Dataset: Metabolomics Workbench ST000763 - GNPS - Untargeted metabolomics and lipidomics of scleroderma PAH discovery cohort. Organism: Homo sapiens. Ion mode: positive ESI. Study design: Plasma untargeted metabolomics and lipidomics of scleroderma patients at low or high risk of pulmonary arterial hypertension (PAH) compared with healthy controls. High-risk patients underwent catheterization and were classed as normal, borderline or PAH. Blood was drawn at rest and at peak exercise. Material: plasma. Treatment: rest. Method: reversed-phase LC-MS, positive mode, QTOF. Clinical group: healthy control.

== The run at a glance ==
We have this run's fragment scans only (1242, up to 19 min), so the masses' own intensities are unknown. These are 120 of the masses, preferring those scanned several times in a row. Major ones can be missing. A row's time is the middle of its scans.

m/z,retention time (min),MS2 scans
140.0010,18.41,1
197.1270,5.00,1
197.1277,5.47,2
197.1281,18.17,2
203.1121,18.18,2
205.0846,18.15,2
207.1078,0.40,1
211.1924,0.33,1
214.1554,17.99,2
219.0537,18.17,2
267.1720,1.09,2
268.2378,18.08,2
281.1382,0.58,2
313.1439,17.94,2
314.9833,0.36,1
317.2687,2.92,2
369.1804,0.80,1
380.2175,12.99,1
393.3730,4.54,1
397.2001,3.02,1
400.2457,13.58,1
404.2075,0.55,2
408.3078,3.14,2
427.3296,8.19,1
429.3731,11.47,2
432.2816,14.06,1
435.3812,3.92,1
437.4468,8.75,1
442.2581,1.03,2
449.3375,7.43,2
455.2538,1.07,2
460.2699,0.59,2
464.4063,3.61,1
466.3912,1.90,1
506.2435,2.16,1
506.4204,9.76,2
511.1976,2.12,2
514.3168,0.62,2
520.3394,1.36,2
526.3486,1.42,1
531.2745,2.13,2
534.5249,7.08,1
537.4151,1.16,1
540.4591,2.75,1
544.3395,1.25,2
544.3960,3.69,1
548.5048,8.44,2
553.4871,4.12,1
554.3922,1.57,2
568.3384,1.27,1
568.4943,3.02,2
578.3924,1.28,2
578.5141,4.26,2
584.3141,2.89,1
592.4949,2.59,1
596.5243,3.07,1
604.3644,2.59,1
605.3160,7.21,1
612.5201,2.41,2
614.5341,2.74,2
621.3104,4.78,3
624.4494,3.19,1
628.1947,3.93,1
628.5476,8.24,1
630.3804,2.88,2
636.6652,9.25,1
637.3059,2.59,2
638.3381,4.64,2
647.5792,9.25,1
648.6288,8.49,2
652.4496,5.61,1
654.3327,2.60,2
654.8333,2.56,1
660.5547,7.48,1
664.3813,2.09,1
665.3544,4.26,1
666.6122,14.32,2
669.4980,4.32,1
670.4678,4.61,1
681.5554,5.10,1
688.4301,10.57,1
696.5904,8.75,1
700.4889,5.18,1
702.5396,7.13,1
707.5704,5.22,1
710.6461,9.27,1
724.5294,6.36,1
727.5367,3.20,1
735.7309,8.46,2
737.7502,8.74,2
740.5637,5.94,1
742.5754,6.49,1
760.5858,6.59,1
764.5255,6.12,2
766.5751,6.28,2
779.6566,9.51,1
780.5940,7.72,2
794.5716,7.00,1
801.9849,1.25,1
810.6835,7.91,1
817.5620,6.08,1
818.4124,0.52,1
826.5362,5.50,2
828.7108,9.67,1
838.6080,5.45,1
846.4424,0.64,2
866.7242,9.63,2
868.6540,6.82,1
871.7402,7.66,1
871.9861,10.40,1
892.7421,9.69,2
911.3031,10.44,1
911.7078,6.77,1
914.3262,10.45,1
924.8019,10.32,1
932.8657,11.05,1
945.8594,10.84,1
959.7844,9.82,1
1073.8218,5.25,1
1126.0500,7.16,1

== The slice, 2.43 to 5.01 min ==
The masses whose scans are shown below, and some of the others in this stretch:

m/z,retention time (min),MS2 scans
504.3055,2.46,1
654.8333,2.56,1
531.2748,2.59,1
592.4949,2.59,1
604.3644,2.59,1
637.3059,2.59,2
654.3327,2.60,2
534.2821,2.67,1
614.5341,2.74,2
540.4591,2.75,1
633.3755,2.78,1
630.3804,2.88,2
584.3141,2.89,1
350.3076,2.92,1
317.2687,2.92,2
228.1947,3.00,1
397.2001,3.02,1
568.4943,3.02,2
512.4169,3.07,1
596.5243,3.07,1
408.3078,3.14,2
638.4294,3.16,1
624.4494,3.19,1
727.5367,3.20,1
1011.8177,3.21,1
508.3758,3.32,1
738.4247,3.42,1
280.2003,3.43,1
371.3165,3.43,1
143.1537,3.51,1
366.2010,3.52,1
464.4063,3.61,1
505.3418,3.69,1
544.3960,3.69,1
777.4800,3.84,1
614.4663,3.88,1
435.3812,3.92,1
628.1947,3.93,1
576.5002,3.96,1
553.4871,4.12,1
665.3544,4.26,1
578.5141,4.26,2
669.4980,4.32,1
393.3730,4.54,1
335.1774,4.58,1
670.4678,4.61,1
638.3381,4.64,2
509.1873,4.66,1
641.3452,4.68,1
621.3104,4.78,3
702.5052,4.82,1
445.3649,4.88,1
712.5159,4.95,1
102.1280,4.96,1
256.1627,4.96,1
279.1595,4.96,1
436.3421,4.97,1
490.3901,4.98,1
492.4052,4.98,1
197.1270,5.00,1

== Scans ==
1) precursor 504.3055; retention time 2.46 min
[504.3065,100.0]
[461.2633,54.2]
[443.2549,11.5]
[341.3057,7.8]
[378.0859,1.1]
C23H48NO7P, seen as [M+Na]+: LPE 18:0. The spectrum gives chain length, not branching or attachment site. Compound class: lysophosphatidylethanolamine.
Annotated peaks: 341.3057: C21H41O3+; 443.2549: C21H41NaO6P+ (loss of C2H7NO); 461.2633: C21H43NaO7P+ (loss of C2H5N); 504.3065: C23H48NNaO7P+ precursor

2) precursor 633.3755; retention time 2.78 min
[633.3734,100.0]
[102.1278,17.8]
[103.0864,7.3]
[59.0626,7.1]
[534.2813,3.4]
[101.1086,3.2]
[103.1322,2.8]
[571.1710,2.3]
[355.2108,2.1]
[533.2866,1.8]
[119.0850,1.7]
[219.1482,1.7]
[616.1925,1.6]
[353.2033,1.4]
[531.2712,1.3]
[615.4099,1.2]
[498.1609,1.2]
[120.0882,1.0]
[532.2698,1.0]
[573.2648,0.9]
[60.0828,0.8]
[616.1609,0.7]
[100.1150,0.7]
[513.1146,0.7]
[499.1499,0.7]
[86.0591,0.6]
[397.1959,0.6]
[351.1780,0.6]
Small ions: 119.0850 C9H11+, 103.0864 C4H11N2O+, 102.1278 C6H16N+.

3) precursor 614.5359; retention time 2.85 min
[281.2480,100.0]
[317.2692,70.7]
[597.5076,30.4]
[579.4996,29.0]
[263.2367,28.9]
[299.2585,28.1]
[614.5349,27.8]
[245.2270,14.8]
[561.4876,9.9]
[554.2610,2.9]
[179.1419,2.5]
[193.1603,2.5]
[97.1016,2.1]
C36H72NO6+; most likely C36H68O6 as [M+NH4]+. No structure assigned. (p = 0.91).
Annotated peaks: 245.2270: C18H29+; 263.2367: C18H31O+; 281.2480: C18H33O2+; 299.2585: C18H35O3+; 317.2692: C18H37O4+; 561.4876: C36H65O4+ (loss of 2 H2O + NH3); 579.4996: C36H67O5+ (loss of H2O + NH3); 597.5076: C36H69O6+ (loss of NH3); 614.5349: C36H72NO6+ precursor

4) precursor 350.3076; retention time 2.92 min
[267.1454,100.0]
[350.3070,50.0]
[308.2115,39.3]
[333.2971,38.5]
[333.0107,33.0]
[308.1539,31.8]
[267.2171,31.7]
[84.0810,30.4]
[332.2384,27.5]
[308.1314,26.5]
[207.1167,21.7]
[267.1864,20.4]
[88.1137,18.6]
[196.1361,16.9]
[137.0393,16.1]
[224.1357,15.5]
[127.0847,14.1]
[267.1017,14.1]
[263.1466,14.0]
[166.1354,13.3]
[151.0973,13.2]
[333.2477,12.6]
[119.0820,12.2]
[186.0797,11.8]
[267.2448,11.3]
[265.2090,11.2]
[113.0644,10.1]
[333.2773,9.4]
Small ions: 119.0820 C4H11N2O2+, 84.0810 C5H10N+. Commonly read as 84.0810 (lysine or pipecolate immonium), though other structures fit.

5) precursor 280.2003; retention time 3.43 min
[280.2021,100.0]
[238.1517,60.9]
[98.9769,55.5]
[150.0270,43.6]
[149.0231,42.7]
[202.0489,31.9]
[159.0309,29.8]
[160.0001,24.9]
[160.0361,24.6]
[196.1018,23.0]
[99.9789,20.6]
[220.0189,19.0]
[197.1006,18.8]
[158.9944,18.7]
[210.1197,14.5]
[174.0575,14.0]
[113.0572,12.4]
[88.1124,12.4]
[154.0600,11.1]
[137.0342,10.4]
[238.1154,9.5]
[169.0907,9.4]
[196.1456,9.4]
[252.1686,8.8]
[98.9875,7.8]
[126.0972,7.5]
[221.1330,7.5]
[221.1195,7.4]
Precursor loses C2H4 to 252.1686. Small ions: 88.1124 C5H14N+.

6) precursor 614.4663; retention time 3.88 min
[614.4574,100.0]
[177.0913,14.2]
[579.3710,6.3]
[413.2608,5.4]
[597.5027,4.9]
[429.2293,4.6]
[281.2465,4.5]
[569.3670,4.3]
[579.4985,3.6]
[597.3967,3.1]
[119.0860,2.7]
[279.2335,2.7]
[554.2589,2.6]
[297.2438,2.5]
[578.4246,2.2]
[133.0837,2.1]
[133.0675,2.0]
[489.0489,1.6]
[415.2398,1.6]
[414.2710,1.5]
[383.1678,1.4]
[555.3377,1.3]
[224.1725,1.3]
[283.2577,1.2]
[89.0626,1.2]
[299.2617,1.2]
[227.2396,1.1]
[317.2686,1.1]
Small ions: 119.0860 C9H11+.

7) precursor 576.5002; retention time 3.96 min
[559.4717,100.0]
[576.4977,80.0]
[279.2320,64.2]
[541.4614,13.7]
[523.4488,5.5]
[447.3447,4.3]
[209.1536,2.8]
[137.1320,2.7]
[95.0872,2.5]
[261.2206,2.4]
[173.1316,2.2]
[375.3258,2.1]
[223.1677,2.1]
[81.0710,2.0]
C36H66NO4+; most likely C36H62O4 as [M+NH4]+. No structure assigned. (p = 0.98). Likely class: Fatty Acyls.
Annotated peaks: 279.2320: C18H31O2+; 541.4614: C36H61O3+ (loss of H2O + NH3); 559.4717: C36H63O4+ (loss of NH3); 576.4977: C36H66NO4+ precursor

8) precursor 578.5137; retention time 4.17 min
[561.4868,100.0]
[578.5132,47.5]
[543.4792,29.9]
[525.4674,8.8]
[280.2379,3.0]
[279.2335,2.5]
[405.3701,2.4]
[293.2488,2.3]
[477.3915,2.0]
C36H68NO4+; most likely C36H64O4 as [M+NH4]+. No structure assigned. (p = 0.87). Likely class: Fatty Acyls.
Annotated peaks: 525.4674: C36H61O2+ (loss of 2 H2O + NH3); 543.4792: C36H63O3+ (loss of H2O + NH3); 561.4868: C36H65O4+ (loss of NH3); 578.5132: C36H68NO4+ precursor

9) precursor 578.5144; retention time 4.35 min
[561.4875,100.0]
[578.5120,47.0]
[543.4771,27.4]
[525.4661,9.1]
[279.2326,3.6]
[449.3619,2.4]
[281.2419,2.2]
C36H68NO4+; most likely C36H64O4 as [M+NH4]+. No structure assigned. (p = 0.87). Likely class: Fatty Acyls.
Annotated peaks: 525.4661: C36H61O2+ (loss of 2 H2O + NH3); 543.4771: C36H63O3+ (loss of H2O + NH3); 561.4875: C36H65O4+ (loss of NH3); 578.5120: C36H68NO4+ precursor

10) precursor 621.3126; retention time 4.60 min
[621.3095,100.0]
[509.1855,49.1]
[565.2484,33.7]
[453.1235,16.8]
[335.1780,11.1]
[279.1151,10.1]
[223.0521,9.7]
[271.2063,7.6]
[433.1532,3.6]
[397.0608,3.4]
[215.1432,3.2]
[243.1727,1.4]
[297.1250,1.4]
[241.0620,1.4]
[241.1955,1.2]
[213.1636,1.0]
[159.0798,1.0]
C33H51O7P2+; most likely C33H50O7P2 as [M+H]+. No structure assigned. (p = 0.95). Likely class: Benzene and substituted derivatives.
Annotated peaks: 215.1432: C15H19O+; 223.0521: C11H12O3P+; 271.2063: C19H27O+; 279.1151: C15H20O3P+; 335.1780: C19H28O3P+; 397.0608: C17H19O7P2+; 433.1532: C19H31O7P2+; 453.1235: C21H27O7P2+; 509.1855: C25H35O7P2+; 565.2484: C29H43O7P2+ (loss of C4H8); 621.3095: C33H51O7P2+ precursor

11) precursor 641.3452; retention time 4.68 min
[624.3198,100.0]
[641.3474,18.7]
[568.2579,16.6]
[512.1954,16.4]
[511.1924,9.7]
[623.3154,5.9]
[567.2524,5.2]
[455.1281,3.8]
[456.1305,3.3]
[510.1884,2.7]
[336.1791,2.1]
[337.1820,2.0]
Tentative formulas, best first: C39H46N4NaO3+ 0.14. Precursor loses NH3 to 624.3198.

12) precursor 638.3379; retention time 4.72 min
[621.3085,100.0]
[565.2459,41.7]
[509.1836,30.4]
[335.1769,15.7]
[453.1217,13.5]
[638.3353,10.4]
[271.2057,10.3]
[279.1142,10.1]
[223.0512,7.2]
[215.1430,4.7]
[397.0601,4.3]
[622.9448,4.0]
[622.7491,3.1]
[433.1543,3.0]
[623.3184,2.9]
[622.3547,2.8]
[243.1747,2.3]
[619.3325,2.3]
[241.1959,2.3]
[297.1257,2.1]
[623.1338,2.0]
Best ion formula, uncertain: C33H54NO7P2+. (p = 0.59).
Annotated peaks: 215.1430: C15H19O+; 223.0512: C11H12O3P+; 271.2057: C19H27O+; 397.0601: C17H19O7P2+; 453.1217: C21H27O7P2+; 509.1836: C25H35O7P2+; 621.3085: C33H51O7P2+ (loss of NH3); 638.3353: C33H54NO7P2+ precursor
Chance of each structure for C33H50O7P2 [M+NH4]+: 0.39 CC(C)(C)c1ccc(OP2OCC3(CO2)COP(=O)(Oc2ccc(C(C)(C)C)cc2C(C)(C)C)OC3)c(C(C)(C)C)c1; 0.61 none of these

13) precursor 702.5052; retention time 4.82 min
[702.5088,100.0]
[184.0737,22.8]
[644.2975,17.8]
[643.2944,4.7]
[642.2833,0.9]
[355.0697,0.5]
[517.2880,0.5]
Lipid: PC 30:2 (C38H72NO8P, [M+H]+).
Annotated peaks: 184.0737: C5H15NO4P+; 702.5088: C38H73NO8P+ precursor

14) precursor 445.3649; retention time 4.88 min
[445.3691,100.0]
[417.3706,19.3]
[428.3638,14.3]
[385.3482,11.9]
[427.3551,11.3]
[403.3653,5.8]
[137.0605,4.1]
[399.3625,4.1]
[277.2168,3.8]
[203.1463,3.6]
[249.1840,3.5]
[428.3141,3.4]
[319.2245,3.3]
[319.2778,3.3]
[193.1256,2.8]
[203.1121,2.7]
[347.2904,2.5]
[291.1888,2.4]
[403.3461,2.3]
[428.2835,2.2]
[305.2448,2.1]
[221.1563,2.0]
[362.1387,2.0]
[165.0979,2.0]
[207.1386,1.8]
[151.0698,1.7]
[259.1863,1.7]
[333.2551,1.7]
Precursor loses H2O to 427.3551, CO to 417.3706. Small ions: 137.0605 C8H9O2+.

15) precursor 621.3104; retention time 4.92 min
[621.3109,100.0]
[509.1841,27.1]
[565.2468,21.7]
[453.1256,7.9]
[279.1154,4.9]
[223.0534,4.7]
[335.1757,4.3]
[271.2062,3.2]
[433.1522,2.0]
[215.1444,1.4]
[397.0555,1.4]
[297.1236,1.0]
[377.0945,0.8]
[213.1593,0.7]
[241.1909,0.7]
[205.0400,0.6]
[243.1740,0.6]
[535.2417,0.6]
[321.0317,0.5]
C33H51O7P2+; most likely C33H50O7P2 as [M+H]+. No structure assigned. (p = 0.93). Likely class: Benzene and substituted derivatives.
Annotated peaks: 215.1444: C15H19O+; 223.0534: C11H12O3P+; 271.2062: C19H27O+; 279.1154: C15H20O3P+; 335.1757: C12H33O6P2+; 453.1256: C21H27O7P2+; 509.1841: C25H35O7P2+; 565.2468: C29H43O7P2+ (loss of C4H8); 621.3109: C33H51O7P2+ precursor

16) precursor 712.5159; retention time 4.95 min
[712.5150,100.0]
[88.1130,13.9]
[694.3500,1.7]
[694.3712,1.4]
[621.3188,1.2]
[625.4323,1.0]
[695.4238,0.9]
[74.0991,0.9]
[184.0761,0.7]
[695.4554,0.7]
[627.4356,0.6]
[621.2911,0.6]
Tentative formulas, best first: C43H70NO7+ 0.31. Small ions: 88.1130 C5H14N+.

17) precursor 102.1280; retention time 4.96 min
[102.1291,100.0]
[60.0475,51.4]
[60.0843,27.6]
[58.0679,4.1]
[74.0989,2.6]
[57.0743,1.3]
Best ion formula, uncertain: C6H16N+.

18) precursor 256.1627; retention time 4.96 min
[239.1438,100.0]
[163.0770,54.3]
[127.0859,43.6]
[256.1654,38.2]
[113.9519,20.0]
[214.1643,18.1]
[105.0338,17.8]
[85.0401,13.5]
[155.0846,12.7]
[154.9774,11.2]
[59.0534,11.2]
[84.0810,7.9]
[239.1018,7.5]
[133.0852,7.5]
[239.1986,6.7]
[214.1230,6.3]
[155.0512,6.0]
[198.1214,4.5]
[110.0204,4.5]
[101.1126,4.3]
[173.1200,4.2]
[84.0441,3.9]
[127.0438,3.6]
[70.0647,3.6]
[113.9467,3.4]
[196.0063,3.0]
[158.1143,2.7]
Small ions: 84.0810 C5H10N+.

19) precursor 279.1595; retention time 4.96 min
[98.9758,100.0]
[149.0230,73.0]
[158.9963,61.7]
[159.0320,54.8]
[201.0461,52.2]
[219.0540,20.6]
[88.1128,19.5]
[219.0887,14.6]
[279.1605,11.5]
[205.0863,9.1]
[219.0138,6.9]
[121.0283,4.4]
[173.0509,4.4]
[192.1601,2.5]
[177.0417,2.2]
Probably not a sample metabolite as such: calcium adduct ion, CaC10H27N2O4+. (p = 0.73)

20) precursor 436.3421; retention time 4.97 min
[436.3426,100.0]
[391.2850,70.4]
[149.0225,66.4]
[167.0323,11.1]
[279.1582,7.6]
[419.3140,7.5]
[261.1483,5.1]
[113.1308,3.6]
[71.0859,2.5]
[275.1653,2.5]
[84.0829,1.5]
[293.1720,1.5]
Best ion formula, uncertain: C26H46NO4+. A better scan would help confirm this.

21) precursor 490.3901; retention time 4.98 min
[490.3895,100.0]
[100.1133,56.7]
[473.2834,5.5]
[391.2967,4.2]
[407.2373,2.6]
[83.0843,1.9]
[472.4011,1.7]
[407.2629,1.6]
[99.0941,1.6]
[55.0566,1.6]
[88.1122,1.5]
Ion formula C30H52NO4+; adduct and structure open. A better scan would help confirm this.

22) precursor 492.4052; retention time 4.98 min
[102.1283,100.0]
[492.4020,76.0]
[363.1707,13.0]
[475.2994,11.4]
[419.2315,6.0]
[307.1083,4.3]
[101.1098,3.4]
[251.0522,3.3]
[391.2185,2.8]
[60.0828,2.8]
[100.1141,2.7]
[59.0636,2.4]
Tentative formulas, best first: C30H54NO4+ 0.09. Small ions: 102.1283 C6H16N+.

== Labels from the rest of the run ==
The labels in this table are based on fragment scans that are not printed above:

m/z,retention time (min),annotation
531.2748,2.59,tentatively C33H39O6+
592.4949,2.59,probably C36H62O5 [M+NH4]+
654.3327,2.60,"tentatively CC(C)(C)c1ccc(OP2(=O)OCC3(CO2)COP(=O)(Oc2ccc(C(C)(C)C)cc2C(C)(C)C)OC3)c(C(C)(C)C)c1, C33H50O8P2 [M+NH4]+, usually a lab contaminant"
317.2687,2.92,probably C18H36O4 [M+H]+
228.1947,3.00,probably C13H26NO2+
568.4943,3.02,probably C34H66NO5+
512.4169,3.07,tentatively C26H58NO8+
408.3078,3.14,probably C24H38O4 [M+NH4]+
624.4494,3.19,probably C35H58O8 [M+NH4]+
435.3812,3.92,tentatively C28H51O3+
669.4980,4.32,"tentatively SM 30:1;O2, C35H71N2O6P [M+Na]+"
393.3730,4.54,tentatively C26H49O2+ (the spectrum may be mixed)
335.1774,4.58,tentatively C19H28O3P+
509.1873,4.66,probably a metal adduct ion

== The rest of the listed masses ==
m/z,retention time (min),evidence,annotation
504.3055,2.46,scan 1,"putatively LPE 18:0, C23H48NO7P [M+Na]+"
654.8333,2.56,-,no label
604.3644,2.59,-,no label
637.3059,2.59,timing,"probably [M+H]+ of the molecule that gives 654.3327 (C33H50O8P2), usually a lab contaminant"
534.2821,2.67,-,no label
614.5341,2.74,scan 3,probably C36H68O6 [M+NH4]+
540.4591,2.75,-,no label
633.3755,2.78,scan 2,no label
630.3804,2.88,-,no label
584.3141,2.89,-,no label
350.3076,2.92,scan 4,no label
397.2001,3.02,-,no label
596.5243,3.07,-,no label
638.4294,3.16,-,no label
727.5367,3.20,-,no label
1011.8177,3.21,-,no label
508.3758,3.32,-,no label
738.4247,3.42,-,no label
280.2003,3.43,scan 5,no label
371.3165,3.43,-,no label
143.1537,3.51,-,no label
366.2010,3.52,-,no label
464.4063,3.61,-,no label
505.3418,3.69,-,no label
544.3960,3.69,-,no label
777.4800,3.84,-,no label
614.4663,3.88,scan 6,no label
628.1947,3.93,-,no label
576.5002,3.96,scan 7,probably C36H62O4 [M+NH4]+
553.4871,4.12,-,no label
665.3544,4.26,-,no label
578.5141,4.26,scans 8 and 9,probably C36H64O4 [M+NH4]+
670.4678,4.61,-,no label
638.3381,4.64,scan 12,tentatively C33H54NO7P2+
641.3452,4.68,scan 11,no label
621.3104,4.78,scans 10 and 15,probably C33H50O7P2 [M+H]+
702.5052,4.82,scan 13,"PC 30:2, C38H72NO8P [M+H]+"
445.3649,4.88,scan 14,no label
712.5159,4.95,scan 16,no label
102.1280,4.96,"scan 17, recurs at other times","tentatively C6H16N+ (perhaps background, or a peak's tail)"
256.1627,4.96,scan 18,no label
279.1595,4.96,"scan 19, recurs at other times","probably a calcium adduct ion (perhaps background, or a peak's tail)"
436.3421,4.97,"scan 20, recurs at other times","tentatively C26H46NO4+ (perhaps background, or a peak's tail)"
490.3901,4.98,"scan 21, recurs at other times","probably C30H52NO4+ (perhaps background, or a peak's tail)"
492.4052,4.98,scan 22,no label
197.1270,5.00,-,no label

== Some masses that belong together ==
- At 2.60 min, 2 masses probably come from one molecule, tentatively CC(C)(C)c1ccc(OP2(=O)OCC3(CO2)COP(=O)(Oc2ccc(C(C)(C)C)cc2C(C)(C)C)OC3)c(C(C)(C)C)c1 (C33H50O8P2), usually a lab contaminant: 654.3327 [M+NH4]+ and 637.3059 [M+H]+.